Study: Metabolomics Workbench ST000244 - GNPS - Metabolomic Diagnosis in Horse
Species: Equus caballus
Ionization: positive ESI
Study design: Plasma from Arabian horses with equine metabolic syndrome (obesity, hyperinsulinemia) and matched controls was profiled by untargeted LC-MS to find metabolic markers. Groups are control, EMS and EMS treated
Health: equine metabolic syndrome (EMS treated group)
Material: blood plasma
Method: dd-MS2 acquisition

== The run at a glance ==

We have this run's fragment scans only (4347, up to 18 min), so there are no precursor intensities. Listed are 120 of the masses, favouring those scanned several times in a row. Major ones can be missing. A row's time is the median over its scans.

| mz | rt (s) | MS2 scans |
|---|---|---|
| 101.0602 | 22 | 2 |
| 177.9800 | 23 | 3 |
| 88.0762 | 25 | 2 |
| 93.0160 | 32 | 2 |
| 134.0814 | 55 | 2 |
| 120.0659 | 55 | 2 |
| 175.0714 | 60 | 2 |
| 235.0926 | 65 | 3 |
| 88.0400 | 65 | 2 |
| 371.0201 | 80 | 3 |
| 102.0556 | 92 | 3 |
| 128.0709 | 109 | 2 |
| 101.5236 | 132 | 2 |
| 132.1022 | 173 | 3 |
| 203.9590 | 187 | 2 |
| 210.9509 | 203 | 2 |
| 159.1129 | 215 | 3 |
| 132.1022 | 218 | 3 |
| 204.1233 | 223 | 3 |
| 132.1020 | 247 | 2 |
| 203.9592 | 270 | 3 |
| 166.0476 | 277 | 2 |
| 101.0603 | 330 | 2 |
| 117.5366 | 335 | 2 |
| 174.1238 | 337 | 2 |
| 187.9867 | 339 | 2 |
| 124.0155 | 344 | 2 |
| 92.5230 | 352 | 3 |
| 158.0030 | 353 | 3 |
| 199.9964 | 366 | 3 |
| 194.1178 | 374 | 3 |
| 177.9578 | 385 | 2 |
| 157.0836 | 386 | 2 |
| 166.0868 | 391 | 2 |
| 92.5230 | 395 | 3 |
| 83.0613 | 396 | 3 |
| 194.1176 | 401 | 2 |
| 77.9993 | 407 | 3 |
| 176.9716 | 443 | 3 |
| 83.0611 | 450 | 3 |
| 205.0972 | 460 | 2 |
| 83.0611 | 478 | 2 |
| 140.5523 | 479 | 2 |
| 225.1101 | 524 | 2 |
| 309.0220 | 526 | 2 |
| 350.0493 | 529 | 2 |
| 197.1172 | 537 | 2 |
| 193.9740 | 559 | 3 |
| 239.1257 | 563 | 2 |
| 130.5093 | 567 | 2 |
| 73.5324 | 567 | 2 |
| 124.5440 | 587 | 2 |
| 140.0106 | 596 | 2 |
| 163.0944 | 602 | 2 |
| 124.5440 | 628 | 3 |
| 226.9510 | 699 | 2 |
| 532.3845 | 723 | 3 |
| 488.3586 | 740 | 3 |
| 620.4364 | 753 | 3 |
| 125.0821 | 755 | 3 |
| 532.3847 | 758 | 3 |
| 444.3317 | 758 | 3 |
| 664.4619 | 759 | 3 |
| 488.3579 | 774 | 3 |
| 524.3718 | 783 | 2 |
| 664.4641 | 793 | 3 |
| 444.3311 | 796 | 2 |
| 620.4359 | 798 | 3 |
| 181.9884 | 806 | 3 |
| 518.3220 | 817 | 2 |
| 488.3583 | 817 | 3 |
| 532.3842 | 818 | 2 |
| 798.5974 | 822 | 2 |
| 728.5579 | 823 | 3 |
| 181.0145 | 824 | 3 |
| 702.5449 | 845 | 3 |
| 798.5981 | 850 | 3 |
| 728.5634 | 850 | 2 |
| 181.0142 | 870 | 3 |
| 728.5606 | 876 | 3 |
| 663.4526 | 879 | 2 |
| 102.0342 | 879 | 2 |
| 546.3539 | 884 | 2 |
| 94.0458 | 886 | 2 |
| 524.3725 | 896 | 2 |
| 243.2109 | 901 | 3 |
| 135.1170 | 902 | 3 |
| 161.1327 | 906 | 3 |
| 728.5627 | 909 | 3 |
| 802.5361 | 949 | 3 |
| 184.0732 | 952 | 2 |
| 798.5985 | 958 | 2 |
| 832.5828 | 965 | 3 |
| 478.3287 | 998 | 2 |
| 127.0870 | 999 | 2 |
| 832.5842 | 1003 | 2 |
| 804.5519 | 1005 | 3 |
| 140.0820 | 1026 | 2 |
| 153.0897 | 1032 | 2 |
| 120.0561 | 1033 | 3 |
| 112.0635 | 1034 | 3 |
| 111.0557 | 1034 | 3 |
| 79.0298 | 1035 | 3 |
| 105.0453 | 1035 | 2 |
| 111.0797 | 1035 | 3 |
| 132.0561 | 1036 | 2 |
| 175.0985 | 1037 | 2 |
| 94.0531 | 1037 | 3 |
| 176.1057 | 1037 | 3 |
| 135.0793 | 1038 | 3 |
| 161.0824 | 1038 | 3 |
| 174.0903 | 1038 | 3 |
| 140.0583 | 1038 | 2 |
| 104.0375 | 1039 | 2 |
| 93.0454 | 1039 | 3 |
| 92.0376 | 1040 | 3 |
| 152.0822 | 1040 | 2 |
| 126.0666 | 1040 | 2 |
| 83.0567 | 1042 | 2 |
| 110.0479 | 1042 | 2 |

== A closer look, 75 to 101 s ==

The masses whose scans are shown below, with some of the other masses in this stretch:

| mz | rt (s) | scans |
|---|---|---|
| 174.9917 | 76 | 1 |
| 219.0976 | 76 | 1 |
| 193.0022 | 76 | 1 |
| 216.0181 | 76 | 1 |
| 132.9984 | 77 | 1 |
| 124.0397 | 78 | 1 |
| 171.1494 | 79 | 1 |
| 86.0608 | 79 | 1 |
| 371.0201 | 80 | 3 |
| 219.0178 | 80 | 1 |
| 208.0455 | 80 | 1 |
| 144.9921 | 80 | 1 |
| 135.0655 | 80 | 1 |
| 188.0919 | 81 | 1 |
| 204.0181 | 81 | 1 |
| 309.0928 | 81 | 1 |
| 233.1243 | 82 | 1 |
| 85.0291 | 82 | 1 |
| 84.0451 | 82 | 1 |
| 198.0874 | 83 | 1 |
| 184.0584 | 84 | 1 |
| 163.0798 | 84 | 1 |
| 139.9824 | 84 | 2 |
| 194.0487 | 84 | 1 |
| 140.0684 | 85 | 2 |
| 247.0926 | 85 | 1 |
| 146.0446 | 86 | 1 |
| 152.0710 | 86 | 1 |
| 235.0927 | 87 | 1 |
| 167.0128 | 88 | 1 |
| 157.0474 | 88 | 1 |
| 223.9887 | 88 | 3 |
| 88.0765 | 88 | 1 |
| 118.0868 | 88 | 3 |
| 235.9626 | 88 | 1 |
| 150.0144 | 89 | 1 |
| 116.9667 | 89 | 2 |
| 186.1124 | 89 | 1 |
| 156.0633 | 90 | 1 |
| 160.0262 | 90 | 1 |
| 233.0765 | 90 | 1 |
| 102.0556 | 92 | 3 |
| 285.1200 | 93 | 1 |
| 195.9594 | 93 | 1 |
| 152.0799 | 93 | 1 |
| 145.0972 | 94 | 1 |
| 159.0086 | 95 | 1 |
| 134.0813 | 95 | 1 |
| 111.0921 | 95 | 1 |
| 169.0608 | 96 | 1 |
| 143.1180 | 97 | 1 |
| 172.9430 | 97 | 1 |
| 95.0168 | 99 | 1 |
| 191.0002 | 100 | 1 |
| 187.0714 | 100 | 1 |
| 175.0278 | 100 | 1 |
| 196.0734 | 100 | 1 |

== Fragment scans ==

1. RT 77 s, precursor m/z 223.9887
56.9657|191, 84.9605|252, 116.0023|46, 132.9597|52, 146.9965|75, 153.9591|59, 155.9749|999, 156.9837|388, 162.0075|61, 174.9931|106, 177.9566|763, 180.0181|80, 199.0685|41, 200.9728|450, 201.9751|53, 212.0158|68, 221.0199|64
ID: Reads as inorganic or metal-containing ion. Confidence 0.80.

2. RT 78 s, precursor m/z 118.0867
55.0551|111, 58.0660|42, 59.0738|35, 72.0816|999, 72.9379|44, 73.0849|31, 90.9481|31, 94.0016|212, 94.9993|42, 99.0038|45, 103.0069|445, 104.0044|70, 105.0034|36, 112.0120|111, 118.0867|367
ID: Ion formula C5H12NO2+; adduct and structure open. Confidence 0.99. Class: Carboxylic acids and derivatives.
Annotated peaks:
  55.0551 C4H7+ (CH5NO2 lost)
  58.0660 C3H8N+ (C2H4O2 lost)
  72.0816 C4H10N+ (CH2O2 lost)
  118.0867 C5H12NO2+ precursor

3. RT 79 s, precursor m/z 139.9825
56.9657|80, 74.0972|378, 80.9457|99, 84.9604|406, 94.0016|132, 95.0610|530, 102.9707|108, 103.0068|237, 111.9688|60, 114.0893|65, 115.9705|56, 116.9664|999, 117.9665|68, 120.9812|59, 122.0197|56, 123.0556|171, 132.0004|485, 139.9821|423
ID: Reads as inorganic or metal-containing ion. This scan alone may not settle the call. Confidence 0.78.

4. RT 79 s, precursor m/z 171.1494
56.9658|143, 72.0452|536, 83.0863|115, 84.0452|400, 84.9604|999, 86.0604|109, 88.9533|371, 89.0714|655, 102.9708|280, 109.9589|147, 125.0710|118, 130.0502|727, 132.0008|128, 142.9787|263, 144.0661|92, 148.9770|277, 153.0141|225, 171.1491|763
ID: Ion formula probably C9H19N2O+. Much of the strong signal is not assigned to this ion.

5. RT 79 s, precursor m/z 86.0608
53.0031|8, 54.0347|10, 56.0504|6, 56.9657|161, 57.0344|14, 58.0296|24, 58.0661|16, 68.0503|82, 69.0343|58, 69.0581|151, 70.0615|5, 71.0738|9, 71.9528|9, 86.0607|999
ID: Ion C4H8NO+, likely [M+H]+ of C4H7NO; structure open. Confidence 0.96.
Annotated peaks:
  54.0347 C3H4N+ (CH4O lost)
  57.0344 C3H5O+ (CH3N lost)
  58.0296 C2H4NO+ (C2H4 lost)
  58.0661 C3H8N+ (CO lost)
  68.0503 C4H6N+ (H2O lost)
  69.0343 C4H5O+ (NH3 lost)
  86.0607 C4H8NO+ precursor

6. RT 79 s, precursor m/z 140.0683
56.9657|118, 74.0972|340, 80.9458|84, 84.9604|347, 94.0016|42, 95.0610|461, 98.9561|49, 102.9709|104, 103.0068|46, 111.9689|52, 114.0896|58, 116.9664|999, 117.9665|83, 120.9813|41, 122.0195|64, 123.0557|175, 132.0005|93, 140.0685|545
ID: Ion formula C5H11NNaO2+; adduct and structure open. Another ion of the same compound would help confirm this. Much of the strong signal is not assigned to this ion.

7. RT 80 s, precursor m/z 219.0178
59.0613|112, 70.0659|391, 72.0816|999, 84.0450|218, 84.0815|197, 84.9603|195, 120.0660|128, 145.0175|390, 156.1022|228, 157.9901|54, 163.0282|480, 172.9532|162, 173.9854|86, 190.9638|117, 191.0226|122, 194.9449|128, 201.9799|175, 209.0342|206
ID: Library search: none. Formula: undetermined. Mass differences fit CO to 191.0226, C2H2O3 to 145.0175. Fragments with one fitting formula: 84.0450 C4H6NO+, 70.0659 C4H8N+, 59.0613 C2H7N2+.

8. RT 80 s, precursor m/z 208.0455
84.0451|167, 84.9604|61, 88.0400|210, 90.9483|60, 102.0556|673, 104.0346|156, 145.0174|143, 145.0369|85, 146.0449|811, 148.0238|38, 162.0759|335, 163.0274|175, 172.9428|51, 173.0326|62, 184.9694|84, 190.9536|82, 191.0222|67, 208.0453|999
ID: Ion formula probably C6H10NO7+. Confidence 0.55.
Annotated peaks:
  84.0451 C4H6NO+
  88.0400 C3H6NO2+
  102.0556 C4H8NO2+
  104.0346 C3H6NO3+
  146.0449 C5H8NO4+ (CH2O3 lost)
  148.0238 C4H6NO5+ (C2H4O2 lost)
  208.0453 C6H10NO7+ precursor

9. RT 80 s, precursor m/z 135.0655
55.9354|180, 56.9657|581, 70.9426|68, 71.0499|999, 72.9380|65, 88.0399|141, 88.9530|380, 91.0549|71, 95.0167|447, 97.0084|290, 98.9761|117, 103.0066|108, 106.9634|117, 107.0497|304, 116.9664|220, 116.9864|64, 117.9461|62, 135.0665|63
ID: Ion C5H11O4+, likely [M+H]+ of C5H10O4; structure open. Much of the strong signal is not assigned to this ion.

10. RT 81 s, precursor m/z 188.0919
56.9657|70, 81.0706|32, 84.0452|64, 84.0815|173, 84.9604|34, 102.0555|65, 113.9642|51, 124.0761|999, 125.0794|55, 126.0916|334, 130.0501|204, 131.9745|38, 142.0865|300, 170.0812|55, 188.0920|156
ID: Ion C8H14NO4+, likely [M+H]+ of C8H13NO4; structure open. Confidence 0.94.
Annotated peaks:
  84.0452 C4H6NO+
  84.0815 C5H10N+
  102.0555 C4H8NO2+ (C4H6O2 lost)
  124.0761 C7H10NO+ (CH2O2 + H2O lost)
  126.0916 C7H12NO+ (CH2O3 lost)
  130.0501 C5H8NO3+ (C3H6O lost)
  142.0865 C7H12NO2+ (CH2O2 lost)
  170.0812 C8H12NO3+ (H2O lost)
  188.0920 C8H14NO4+ precursor

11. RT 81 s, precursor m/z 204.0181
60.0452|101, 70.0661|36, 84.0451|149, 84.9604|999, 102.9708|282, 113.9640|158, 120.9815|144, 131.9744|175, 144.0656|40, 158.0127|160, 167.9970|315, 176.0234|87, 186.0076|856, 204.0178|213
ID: Likely calcium adduct ion: CaC5H10NO5+. Confidence 0.71.

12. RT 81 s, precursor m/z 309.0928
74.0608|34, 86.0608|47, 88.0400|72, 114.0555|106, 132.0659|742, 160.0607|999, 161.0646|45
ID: Ion C10H17N2O9+, likely [M+H]+ of C10H16N2O9; structure open. Confidence 0.98. Class: Carboxylic acids and derivatives.
Annotated peaks:
  86.0608 C4H8NO+
  88.0400 C3H6NO2+
  114.0555 C5H8NO2+
  132.0659 C5H10NO3+
  160.0607 C6H10NO4+
Possible structures for C10H16N2O9 [M+H]+ (probability):
  18% O=C(O)CN(CC[N+]([O-])(CC(=O)O)CC(=O)O)CC(=O)O (in silico)
  14% O=C(O)CN(CCN(CC(=O)O)C(O)C(=O)O)CC(=O)O
  68% other

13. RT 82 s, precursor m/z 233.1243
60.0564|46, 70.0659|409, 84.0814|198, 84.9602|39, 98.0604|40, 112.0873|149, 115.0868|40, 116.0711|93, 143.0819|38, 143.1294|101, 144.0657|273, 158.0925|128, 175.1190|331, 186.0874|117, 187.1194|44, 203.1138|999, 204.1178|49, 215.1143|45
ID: Ion formula probably C8H17N4O4+. Confidence 0.53. Class: Carboxylic acids and derivatives.
Annotated peaks:
  70.0659 C4H8N+
  84.0814 C5H10N+
  112.0873 C5H10N3+
  115.0868 C5H11N2O+
  116.0711 C5H10NO2+
  143.1294 C6H15N4+ (C2H2O4 lost)
  144.0657 C6H10NO3+ (C2H7N3O lost)
  158.0925 C6H12N3O2+ (C2H5NO2 lost)
  175.1190 C6H15N4O2+ (C2H2O2 lost)
  186.0874 C7H12N3O3+ (CH5NO lost)
  187.1194 C7H15N4O2+ (CH2O2 lost)
  203.1138 C7H15N4O3+ (CH2O lost)
  215.1143 C8H15N4O3+ (H2O lost)

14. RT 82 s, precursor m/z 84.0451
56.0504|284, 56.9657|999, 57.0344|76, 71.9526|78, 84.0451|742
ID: Ion formula C4H6NO+; adduct and structure open. Another ion of the same compound would help confirm this.

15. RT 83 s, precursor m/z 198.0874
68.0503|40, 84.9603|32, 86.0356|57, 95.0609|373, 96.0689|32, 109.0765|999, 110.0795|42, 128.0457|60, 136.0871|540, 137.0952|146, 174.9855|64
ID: Ion C8H12N3O3+, likely [M+H]+ of C8H11N3O3; structure open. Confidence 0.92.
Annotated peaks:
  95.0609 C5H7N2+
  109.0765 C6H9N2+ (C2H3NO3 lost)
  128.0457 C4H6N3O2+ (C4H6O lost)
  136.0871 C7H10N3+ (CH2O3 lost)
  137.0952 C7H11N3+•

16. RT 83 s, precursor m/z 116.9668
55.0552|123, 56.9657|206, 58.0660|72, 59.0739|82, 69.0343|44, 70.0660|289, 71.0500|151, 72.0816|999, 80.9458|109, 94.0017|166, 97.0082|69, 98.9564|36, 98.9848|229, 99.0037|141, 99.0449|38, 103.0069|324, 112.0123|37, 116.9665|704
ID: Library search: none. Formula: undetermined. Mass differences fit 2 H2O to 80.9458.

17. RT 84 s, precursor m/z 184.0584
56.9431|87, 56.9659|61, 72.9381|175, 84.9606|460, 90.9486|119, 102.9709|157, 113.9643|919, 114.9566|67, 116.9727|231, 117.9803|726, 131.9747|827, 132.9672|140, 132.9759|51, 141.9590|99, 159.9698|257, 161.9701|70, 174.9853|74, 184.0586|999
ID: Ion formula probably C6H11NNaO4+. Another ion of the same compound would help confirm this. Much of the strong signal is not assigned to this ion.

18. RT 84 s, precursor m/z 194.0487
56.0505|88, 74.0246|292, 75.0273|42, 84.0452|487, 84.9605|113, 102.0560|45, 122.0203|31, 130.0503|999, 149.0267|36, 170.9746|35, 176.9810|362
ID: Ion C6H12NO4S+, likely [M+H]+ of C6H11NO4S; structure open. Confidence 0.93. Class: Carboxylic acids and derivatives.
Annotated peaks:
  56.0505 C3H6N+
  74.0246 C2H4NO2+
  84.0452 C4H6NO+
  102.0560 C4H8NO2+ (C2H4O2S lost)
  130.0503 C5H8NO3+ (CH4OS lost)

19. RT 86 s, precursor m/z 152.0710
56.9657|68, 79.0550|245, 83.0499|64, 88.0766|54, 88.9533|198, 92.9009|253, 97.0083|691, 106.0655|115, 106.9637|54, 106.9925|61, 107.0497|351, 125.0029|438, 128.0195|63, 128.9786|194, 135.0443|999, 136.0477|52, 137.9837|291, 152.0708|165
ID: Ion C8H10NO2+, likely [M+H]+ of C8H9NO2; structure open.

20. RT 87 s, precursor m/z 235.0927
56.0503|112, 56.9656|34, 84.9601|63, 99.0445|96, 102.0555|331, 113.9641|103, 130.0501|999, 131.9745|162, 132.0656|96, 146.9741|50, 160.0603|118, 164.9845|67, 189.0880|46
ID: Ion C8H15N2O6+, likely [M+H]+ of C8H14N2O6; structure open. Confidence 0.94. Class: Carboxylic acids and derivatives.
Annotated peaks:
  56.0503 C3H6N+
  99.0445 C5H7O2+
  102.0555 C4H8NO2+
  130.0501 C5H8NO3+
  132.0656 C5H10NO3+
  160.0603 C6H10NO4+ (C2H5NO2 lost)
  189.0880 C7H13N2O4+ (CH2O2 lost)
Possible structures for C8H14N2O6 [M+H]+ (probability):
  32% Ethylenediaminetriacetic acid, O=C(O)CNCCN(CC(=O)O)CC(=O)O
  6% NC(CCC(=O)NC(CO)C(=O)O)C(=O)O
  62% other

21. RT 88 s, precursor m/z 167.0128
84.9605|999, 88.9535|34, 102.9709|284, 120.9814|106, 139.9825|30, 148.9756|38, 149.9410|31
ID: Reads as inorganic or metal-containing ion. Confidence 0.80.

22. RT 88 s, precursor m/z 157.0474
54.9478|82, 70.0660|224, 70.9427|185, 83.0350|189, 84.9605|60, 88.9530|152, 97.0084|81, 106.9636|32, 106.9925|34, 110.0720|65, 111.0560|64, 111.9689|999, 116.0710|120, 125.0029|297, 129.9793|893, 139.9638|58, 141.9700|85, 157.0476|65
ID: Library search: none. Formula: undetermined. Fragments with one fitting formula: 111.0560 C5H7N2O+.

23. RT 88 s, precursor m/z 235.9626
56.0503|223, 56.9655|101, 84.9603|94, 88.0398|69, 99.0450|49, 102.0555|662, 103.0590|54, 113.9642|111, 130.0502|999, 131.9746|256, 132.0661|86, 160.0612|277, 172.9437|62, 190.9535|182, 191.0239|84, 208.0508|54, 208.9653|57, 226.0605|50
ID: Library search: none. Formula: undetermined.

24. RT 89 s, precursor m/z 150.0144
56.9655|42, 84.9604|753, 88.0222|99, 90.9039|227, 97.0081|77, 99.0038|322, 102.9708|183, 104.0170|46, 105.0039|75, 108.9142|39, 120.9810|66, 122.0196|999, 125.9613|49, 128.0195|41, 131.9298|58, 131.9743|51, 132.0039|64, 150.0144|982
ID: Reads as inorganic or metal-containing ion. Confidence 0.80.

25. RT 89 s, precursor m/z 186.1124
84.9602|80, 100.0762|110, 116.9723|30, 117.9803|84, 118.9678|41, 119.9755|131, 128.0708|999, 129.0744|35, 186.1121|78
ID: Ion formula probably C9H16NO3+. This spectrum alone may not be enough to confirm it. Confidence 0.79.
Annotated peaks:
  100.0762 C5H10NO+ (C4H6O2 lost)
  128.0708 C6H10NO2+ (C3H6O lost)
  186.1121 C9H16NO3+ precursor
Possible structures for C9H15NO3 [M+H]+ (probability):
  13% CC(=O)CCN1CCCC1C(=O)O (in silico)
  87% other

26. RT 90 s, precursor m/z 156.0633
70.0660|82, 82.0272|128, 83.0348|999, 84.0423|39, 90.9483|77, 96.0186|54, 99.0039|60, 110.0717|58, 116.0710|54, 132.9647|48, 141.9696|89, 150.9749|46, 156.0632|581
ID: Ion formula probably C5H11NNaO3+. Confidence 0.64.
Annotated peaks:
  70.0660 C4H8N+ (CH3NaO3 lost)
  82.0272 C2H5NNaO+ (C3H6O2 lost)
  116.0710 C5H10NO2+ (HNaO lost)
  156.0632 C5H11NNaO3+ precursor
Possible structures for C5H11NO3 [M+Na]+ (probability):
  18% 1-hydroxy-N,N-dimethyl-1-oxopropan-2-amine oxide, CC(C(=O)O)[N+](C)(C)[O-] (in silico)
  82% other

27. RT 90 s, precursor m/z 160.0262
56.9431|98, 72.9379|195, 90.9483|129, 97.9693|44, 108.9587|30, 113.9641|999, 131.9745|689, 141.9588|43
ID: Reads as inorganic or metal-containing ion. Confidence 0.80.

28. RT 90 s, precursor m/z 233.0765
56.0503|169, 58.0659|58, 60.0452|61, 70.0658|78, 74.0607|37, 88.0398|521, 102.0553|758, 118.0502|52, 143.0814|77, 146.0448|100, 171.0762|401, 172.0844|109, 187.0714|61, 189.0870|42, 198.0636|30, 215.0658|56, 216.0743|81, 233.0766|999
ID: Ion formula C8H13N2O6+; adduct and structure open. Confidence 0.99. Class: Carboxylic acids and derivatives.
Annotated peaks:
  56.0503 C3H6N+
  58.0659 C3H8N+
  60.0452 C2H6NO+
  70.0658 C4H8N+
  74.0607 C3H8NO+
  88.0398 C3H6NO2+
  102.0553 C4H8NO2+
  118.0502 C4H8NO3+
  143.0814 C6H11N2O2+ (C2H2O4 lost)
  146.0448 C5H8NO4+ (C3H5NO2 lost)
  171.0762 C7H11N2O3+ (CH2O3 lost)
  187.0714 C7H11N2O4+ (CH2O2 lost)
  189.0870 C7H13N2O4+ (CO2 lost)
  215.0658 C8H11N2O5+ (H2O lost)
  216.0743 C8H12N2O5+•
  233.0766 C8H13N2O6+ precursor

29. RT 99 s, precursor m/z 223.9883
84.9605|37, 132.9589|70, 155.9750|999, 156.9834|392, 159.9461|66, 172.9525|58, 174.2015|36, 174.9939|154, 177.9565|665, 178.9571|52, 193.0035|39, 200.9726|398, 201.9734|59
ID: Reads as inorganic or metal-containing ion. Confidence 0.80.

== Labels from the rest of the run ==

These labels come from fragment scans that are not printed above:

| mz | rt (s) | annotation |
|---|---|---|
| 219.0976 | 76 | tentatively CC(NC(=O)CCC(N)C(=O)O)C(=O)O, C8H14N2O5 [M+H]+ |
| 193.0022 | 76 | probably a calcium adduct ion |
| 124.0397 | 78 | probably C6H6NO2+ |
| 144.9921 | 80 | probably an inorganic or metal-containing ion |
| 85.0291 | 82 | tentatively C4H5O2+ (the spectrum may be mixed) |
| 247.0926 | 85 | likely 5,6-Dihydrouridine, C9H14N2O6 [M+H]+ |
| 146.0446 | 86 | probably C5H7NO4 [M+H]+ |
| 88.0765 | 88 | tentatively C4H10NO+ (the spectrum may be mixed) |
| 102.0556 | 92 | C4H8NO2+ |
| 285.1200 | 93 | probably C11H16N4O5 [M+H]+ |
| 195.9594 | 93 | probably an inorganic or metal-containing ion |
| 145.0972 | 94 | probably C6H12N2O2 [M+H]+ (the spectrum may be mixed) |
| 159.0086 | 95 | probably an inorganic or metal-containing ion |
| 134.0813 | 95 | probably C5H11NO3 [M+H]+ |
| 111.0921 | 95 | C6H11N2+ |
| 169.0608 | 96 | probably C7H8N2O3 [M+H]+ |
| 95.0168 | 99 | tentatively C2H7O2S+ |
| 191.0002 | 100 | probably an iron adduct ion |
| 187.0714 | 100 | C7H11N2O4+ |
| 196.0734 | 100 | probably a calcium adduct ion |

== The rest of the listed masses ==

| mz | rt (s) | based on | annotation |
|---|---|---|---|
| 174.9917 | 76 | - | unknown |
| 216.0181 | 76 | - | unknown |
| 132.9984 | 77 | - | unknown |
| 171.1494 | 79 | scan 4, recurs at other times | tentatively C9H19N2O+ (the spectrum may be mixed) (perhaps background, or a peak's tail) |
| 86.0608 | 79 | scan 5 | probably C4H7NO [M+H]+ |
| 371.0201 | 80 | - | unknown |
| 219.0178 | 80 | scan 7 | unknown |
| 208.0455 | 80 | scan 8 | tentatively C6H10NO7+ |
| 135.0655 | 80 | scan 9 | probably C5H10O4 [M+H]+ (the spectrum may be mixed) |
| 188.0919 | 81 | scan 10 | probably C8H13NO4 [M+H]+ |
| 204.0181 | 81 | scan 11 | probably a calcium adduct ion |
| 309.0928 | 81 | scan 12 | probably C10H16N2O9 [M+H]+ |
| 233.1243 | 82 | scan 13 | tentatively C8H17N4O4+ |
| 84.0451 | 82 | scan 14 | probably C4H6NO+ |
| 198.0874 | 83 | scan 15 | probably C8H11N3O3 [M+H]+ |
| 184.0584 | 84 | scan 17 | tentatively C6H11NNaO4+ (the spectrum may be mixed) |
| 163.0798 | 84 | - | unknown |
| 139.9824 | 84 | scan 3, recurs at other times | probably an inorganic or metal-containing ion (perhaps background, or a peak's tail) |
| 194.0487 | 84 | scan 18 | probably C6H11NO4S [M+H]+ |
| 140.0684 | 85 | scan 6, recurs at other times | probably C5H11NNaO2+ (the spectrum may be mixed) (perhaps background, or a peak's tail) |
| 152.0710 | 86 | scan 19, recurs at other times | probably C8H9NO2 [M+H]+ (perhaps background, or a peak's tail) |
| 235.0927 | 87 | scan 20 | probably C8H14N2O6 [M+H]+ |
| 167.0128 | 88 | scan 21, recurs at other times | probably an inorganic or metal-containing ion (perhaps background, or a peak's tail) |
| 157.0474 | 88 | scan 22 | unknown |
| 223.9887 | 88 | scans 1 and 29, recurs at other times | probably an inorganic or metal-containing ion (perhaps background, or a peak's tail) |
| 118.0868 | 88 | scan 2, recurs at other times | C5H12NO2+ (perhaps background, or a peak's tail) |
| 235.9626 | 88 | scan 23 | unknown |
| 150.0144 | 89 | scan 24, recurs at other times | probably an inorganic or metal-containing ion (perhaps background, or a peak's tail) |
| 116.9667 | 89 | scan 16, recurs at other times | unknown (perhaps background, or a peak's tail) |
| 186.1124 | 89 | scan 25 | tentatively C9H16NO3+ |
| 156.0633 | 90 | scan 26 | tentatively C5H11NNaO3+ |
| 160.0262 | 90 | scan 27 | probably an inorganic or metal-containing ion |
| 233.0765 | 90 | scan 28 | C8H13N2O6+ |
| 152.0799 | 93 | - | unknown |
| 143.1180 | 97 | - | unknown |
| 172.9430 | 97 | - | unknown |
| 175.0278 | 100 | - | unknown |